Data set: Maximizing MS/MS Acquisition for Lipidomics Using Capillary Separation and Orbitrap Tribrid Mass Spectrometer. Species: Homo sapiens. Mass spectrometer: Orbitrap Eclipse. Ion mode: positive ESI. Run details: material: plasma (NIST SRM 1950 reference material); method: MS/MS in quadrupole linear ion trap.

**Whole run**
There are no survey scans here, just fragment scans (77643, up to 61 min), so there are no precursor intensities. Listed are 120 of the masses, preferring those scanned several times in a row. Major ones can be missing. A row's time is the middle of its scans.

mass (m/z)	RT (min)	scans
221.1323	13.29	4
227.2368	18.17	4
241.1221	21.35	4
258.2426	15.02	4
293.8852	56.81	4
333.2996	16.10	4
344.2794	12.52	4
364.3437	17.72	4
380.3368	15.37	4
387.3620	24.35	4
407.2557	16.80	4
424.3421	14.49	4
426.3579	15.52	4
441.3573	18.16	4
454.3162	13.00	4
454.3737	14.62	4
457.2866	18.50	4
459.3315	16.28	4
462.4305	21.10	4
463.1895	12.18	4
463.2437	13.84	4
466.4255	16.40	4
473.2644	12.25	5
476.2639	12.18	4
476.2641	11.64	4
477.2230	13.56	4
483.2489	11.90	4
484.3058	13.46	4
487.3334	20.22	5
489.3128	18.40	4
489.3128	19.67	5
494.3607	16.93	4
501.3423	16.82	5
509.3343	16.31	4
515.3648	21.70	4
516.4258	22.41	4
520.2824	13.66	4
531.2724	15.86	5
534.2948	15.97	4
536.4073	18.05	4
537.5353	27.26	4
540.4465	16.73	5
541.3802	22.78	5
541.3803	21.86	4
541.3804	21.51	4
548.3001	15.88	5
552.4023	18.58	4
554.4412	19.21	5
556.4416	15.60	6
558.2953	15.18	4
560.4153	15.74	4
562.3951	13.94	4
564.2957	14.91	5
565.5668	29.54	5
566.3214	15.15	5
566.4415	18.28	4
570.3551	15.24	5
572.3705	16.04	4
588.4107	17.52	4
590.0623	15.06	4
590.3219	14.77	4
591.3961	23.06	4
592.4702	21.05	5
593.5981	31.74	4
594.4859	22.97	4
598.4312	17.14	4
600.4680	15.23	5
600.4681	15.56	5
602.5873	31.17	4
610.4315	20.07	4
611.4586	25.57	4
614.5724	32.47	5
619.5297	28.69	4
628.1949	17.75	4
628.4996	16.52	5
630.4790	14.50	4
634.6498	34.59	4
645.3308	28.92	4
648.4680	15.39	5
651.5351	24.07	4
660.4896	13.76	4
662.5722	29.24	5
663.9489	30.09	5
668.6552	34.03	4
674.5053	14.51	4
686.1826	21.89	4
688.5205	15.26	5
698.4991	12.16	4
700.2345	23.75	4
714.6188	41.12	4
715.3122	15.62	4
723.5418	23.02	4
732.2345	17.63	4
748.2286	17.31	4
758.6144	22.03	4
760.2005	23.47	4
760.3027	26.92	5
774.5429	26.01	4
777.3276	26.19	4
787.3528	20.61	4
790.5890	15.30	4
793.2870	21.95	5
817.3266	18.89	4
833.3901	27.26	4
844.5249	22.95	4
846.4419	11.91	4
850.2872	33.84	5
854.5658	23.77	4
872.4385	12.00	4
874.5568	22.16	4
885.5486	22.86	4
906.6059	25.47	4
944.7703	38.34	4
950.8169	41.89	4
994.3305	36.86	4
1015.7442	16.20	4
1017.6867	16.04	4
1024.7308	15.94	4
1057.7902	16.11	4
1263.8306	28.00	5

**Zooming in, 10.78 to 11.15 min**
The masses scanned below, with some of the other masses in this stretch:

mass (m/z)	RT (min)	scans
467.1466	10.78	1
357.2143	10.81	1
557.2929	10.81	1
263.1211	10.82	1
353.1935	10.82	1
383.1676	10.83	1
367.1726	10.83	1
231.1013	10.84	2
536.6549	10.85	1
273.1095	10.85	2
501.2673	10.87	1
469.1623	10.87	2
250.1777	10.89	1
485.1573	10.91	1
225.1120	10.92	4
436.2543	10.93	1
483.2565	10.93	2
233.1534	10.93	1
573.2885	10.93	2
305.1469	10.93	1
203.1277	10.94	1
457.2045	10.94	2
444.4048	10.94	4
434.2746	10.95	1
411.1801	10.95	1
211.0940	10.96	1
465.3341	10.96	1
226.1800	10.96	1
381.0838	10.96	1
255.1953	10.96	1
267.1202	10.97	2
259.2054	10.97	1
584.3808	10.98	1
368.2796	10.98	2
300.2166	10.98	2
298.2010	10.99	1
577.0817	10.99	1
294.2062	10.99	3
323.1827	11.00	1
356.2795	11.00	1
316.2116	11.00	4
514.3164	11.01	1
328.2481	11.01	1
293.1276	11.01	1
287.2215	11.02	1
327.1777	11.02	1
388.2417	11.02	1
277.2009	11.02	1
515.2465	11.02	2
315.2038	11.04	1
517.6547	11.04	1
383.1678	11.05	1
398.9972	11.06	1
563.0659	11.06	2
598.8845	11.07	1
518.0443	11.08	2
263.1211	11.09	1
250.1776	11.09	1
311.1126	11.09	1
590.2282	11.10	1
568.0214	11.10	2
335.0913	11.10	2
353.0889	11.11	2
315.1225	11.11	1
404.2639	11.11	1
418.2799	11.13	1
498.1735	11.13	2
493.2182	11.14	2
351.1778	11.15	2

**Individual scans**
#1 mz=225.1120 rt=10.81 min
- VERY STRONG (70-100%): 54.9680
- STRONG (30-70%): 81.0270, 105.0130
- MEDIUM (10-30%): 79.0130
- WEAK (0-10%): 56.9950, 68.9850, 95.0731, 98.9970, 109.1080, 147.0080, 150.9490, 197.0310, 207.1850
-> Ion formula C12H17O4+; adduct and structure open. This scan alone may not settle the call. Much of the strong signal is not assigned to this ion.

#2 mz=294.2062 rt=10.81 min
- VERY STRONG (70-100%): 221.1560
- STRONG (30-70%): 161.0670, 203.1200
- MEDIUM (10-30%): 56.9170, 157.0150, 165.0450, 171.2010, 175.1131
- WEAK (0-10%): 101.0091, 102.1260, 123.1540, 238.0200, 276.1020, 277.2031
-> Best ion formula, uncertain: C17H28NO3+. Much of the strong signal is not assigned to this ion.

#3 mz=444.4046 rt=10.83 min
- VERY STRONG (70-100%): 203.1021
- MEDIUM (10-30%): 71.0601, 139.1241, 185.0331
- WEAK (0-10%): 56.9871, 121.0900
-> Best ion formula, uncertain: C26H54NO4+. This scan alone may not settle the call. Much of the strong signal is not assigned to this ion.

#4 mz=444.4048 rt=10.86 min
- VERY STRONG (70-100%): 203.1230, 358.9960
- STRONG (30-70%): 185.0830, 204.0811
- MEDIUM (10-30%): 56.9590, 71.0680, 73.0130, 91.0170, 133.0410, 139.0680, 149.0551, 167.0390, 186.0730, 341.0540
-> Best ion formula, uncertain: C26H54NO4+. Much of the strong signal is not assigned to this ion.

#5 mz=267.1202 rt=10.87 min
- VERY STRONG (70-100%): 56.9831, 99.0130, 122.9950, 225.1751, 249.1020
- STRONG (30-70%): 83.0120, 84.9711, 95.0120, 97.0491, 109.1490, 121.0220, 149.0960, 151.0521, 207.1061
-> Best ion formula, uncertain: C12H20NaO5+. The call may need more than this one scan. Much of the strong signal is not assigned to this ion.

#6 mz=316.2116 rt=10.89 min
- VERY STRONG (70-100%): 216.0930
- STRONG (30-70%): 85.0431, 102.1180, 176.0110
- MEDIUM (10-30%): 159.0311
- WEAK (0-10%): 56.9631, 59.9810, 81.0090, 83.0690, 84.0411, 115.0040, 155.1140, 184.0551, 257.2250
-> Ion formula C16H30NO5+; adduct and structure open. This scan alone may not settle the call. Much of the strong signal is not assigned to this ion.

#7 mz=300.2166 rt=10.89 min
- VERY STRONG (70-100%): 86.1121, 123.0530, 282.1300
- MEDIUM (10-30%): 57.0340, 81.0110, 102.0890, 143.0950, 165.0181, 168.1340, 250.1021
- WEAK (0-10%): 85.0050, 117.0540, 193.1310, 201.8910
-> Best ion formula, uncertain: C16H30NO4+. This scan alone may not settle the call.

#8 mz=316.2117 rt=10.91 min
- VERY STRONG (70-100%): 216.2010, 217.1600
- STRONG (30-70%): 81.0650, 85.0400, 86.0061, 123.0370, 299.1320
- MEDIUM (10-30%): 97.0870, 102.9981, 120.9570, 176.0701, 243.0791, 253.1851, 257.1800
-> Ion formula C16H30NO5+; adduct and structure open. This scan alone may not settle the call. Much of the strong signal is not assigned to this ion.

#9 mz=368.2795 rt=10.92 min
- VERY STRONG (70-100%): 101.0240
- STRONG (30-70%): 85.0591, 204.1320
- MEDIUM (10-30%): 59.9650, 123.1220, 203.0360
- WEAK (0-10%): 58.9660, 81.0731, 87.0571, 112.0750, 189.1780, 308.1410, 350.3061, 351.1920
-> Best ion formula, uncertain: C21H38NO4+.

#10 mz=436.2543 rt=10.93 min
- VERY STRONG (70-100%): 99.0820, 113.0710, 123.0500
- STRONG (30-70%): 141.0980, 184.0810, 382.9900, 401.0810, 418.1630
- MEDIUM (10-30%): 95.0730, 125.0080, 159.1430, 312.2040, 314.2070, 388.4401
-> No confident match or formula.

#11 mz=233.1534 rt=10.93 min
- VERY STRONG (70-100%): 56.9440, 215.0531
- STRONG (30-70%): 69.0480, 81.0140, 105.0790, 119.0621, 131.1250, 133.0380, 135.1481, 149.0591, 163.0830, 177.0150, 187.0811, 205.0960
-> No confident match or formula.

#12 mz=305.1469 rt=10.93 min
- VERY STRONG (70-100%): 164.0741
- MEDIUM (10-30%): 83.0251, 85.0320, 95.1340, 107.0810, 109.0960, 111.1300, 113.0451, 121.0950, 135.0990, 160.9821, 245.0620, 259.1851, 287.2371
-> Best ion formula, uncertain: C14H22N2NaO4+. Another ion of the same compound would help confirm this. Much of the strong signal is not assigned to this ion.

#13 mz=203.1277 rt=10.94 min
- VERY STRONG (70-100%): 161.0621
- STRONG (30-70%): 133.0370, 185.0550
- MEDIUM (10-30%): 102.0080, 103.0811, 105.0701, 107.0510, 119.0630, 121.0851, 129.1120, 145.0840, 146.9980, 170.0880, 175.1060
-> Best ion formula, uncertain: C10H19O4+.

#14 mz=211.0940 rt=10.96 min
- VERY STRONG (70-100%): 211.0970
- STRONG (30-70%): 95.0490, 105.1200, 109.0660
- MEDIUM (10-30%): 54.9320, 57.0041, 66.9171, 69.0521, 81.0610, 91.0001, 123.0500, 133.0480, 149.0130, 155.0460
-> Not annotated.

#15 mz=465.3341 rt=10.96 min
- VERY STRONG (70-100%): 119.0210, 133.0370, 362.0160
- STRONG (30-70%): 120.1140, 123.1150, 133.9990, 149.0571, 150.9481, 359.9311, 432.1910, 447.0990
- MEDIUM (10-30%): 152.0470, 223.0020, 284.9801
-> Best ion formula, uncertain: C26H50KO4+. Another ion of the same compound would help confirm this. Much of the strong signal is not assigned to this ion.

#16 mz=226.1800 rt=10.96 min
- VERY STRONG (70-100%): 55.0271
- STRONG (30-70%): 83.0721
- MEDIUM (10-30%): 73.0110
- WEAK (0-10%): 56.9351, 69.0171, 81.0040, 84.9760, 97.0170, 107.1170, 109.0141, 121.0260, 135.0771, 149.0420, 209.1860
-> Ion formula C13H24NO2+; adduct and structure open. This scan alone may not settle the call. Much of the strong signal is not assigned to this ion.

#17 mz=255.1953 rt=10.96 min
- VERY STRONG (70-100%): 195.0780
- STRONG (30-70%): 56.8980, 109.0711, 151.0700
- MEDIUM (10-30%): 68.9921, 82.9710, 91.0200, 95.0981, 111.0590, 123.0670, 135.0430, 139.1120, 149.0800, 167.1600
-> Best ion formula, uncertain: C15H27O3+. Much of the strong signal is not assigned to this ion.

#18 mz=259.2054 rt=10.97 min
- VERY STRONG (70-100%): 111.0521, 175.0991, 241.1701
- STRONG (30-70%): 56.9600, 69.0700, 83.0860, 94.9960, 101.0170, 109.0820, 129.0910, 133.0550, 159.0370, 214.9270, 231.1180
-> No confident match or formula.

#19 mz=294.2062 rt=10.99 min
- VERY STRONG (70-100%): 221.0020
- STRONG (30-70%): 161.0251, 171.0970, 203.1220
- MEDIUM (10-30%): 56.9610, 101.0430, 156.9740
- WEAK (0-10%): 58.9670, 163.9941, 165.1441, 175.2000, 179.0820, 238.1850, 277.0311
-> Best ion formula, uncertain: C17H28NO3+. Much of the strong signal is not assigned to this ion.

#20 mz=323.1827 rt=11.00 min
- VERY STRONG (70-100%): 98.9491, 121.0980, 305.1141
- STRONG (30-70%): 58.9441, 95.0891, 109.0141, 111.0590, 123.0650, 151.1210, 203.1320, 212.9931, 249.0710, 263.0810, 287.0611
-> Best ion formula, uncertain: C16H28NaO5+. Another ion of the same compound would help confirm this.

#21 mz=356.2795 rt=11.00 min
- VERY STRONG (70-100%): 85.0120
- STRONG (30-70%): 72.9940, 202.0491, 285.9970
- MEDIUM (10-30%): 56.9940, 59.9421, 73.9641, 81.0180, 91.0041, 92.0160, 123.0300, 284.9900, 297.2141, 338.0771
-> Best ion formula, uncertain: C20H38NO4+. Much of the strong signal is not assigned to this ion.

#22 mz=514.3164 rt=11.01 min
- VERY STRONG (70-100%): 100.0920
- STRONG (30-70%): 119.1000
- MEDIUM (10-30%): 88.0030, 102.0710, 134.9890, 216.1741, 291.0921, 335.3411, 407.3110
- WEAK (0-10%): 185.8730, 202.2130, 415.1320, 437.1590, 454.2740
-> Best ion formula, uncertain: C30H44NO6+. Much of the strong signal is not assigned to this ion.

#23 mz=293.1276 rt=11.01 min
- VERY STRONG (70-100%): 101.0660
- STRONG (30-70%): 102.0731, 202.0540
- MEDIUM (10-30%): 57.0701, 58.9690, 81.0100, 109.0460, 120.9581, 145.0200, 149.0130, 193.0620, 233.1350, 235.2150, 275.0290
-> Unassigned.

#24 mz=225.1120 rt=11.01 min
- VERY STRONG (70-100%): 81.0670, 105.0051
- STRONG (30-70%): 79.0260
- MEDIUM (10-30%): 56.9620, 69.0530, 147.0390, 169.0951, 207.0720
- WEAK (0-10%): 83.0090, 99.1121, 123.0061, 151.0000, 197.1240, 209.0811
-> Ion formula C12H17O4+; adduct and structure open. This scan alone may not settle the call.

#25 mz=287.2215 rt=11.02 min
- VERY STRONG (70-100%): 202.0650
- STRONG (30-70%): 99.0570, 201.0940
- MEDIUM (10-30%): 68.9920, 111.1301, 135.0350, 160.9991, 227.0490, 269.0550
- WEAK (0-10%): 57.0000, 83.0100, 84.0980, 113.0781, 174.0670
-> Best ion formula, uncertain: C16H31O4+. This scan alone may not settle the call. Much of the strong signal is not assigned to this ion.

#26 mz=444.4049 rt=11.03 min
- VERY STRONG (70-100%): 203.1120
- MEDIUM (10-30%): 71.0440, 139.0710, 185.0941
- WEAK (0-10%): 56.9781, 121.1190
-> Best ion formula, uncertain: C26H54NO4+. This scan alone may not settle the call. Much of the strong signal is not assigned to this ion.

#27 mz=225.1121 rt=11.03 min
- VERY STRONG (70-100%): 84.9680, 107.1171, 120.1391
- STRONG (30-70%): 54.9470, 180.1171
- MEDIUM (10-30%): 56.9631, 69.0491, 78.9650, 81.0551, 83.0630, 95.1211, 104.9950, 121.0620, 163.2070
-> Ion formula C12H17O4+; adduct and structure open. This scan alone may not settle the call. Much of the strong signal is not assigned to this ion.

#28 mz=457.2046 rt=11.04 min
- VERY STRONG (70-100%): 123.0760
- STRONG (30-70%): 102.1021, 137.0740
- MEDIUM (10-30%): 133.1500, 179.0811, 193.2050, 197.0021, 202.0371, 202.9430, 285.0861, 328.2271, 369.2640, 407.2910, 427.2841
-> Unknown.

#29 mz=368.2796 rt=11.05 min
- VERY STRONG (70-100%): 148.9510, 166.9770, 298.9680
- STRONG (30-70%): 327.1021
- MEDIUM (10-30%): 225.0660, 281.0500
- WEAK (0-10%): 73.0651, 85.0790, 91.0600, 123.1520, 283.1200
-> Best ion formula, uncertain: C21H38NO4+. Much of the strong signal is not assigned to this ion.

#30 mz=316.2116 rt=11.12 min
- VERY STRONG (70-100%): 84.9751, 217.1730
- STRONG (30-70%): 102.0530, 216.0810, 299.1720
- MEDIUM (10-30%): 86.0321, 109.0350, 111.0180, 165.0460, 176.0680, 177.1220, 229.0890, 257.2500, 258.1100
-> Ion formula C16H30NO5+; adduct and structure open. This scan alone may not settle the call. Much of the strong signal is not assigned to this ion.

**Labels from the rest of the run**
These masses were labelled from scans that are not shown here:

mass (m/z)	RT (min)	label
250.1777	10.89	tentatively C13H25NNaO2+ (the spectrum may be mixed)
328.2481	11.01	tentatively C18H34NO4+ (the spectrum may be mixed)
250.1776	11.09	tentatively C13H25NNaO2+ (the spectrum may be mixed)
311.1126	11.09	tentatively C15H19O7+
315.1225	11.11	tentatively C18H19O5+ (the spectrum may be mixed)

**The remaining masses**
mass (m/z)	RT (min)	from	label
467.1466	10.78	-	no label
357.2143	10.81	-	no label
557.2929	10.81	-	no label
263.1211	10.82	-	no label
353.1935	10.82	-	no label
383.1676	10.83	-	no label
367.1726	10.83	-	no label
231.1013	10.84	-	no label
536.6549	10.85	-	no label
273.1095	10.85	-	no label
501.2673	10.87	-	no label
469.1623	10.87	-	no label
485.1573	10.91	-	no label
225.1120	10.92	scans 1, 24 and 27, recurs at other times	probably C12H17O4+ (the spectrum may be mixed) (perhaps background, or a peak's tail)
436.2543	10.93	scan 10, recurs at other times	no label (perhaps background, or a peak's tail)
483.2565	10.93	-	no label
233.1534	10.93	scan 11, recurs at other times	no label (perhaps background, or a peak's tail)
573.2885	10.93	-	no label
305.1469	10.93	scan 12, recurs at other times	tentatively C14H22N2NaO4+ (the spectrum may be mixed) (perhaps background, or a peak's tail)
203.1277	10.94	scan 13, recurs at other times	tentatively C10H19O4+ (perhaps background, or a peak's tail)
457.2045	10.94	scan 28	no label
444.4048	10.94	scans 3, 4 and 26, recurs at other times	tentatively C26H54NO4+ (the spectrum may be mixed) (perhaps background, or a peak's tail)
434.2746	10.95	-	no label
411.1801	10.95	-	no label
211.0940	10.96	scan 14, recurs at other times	no label (perhaps background, or a peak's tail)
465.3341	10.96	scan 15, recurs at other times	tentatively C26H50KO4+ (the spectrum may be mixed) (perhaps background, or a peak's tail)
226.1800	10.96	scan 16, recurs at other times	probably C13H24NO2+ (the spectrum may be mixed) (perhaps background, or a peak's tail)
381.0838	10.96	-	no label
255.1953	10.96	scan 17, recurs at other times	tentatively C15H27O3+ (the spectrum may be mixed) (perhaps background, or a peak's tail)
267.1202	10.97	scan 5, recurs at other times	tentatively C12H20NaO5+ (the spectrum may be mixed) (perhaps background, or a peak's tail)
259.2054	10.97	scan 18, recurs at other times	no label (perhaps background, or a peak's tail)
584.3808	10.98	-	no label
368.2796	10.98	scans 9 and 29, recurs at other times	tentatively C21H38NO4+ (perhaps background, or a peak's tail)
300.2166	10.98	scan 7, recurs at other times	tentatively C16H30NO4+ (perhaps background, or a peak's tail)
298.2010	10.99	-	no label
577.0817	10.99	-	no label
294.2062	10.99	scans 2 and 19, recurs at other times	tentatively C17H28NO3+ (the spectrum may be mixed) (perhaps background, or a peak's tail)
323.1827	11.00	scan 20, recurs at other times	tentatively C16H28NaO5+ (perhaps background, or a peak's tail)
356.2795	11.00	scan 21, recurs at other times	tentatively C20H38NO4+ (the spectrum may be mixed) (perhaps background, or a peak's tail)
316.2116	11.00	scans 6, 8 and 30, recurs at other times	probably C16H30NO5+ (the spectrum may be mixed) (perhaps background, or a peak's tail)
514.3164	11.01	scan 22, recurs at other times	tentatively C30H44NO6+ (the spectrum may be mixed) (perhaps background, or a peak's tail)
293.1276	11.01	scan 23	no label
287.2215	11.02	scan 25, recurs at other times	tentatively C16H31O4+ (the spectrum may be mixed) (perhaps background, or a peak's tail)
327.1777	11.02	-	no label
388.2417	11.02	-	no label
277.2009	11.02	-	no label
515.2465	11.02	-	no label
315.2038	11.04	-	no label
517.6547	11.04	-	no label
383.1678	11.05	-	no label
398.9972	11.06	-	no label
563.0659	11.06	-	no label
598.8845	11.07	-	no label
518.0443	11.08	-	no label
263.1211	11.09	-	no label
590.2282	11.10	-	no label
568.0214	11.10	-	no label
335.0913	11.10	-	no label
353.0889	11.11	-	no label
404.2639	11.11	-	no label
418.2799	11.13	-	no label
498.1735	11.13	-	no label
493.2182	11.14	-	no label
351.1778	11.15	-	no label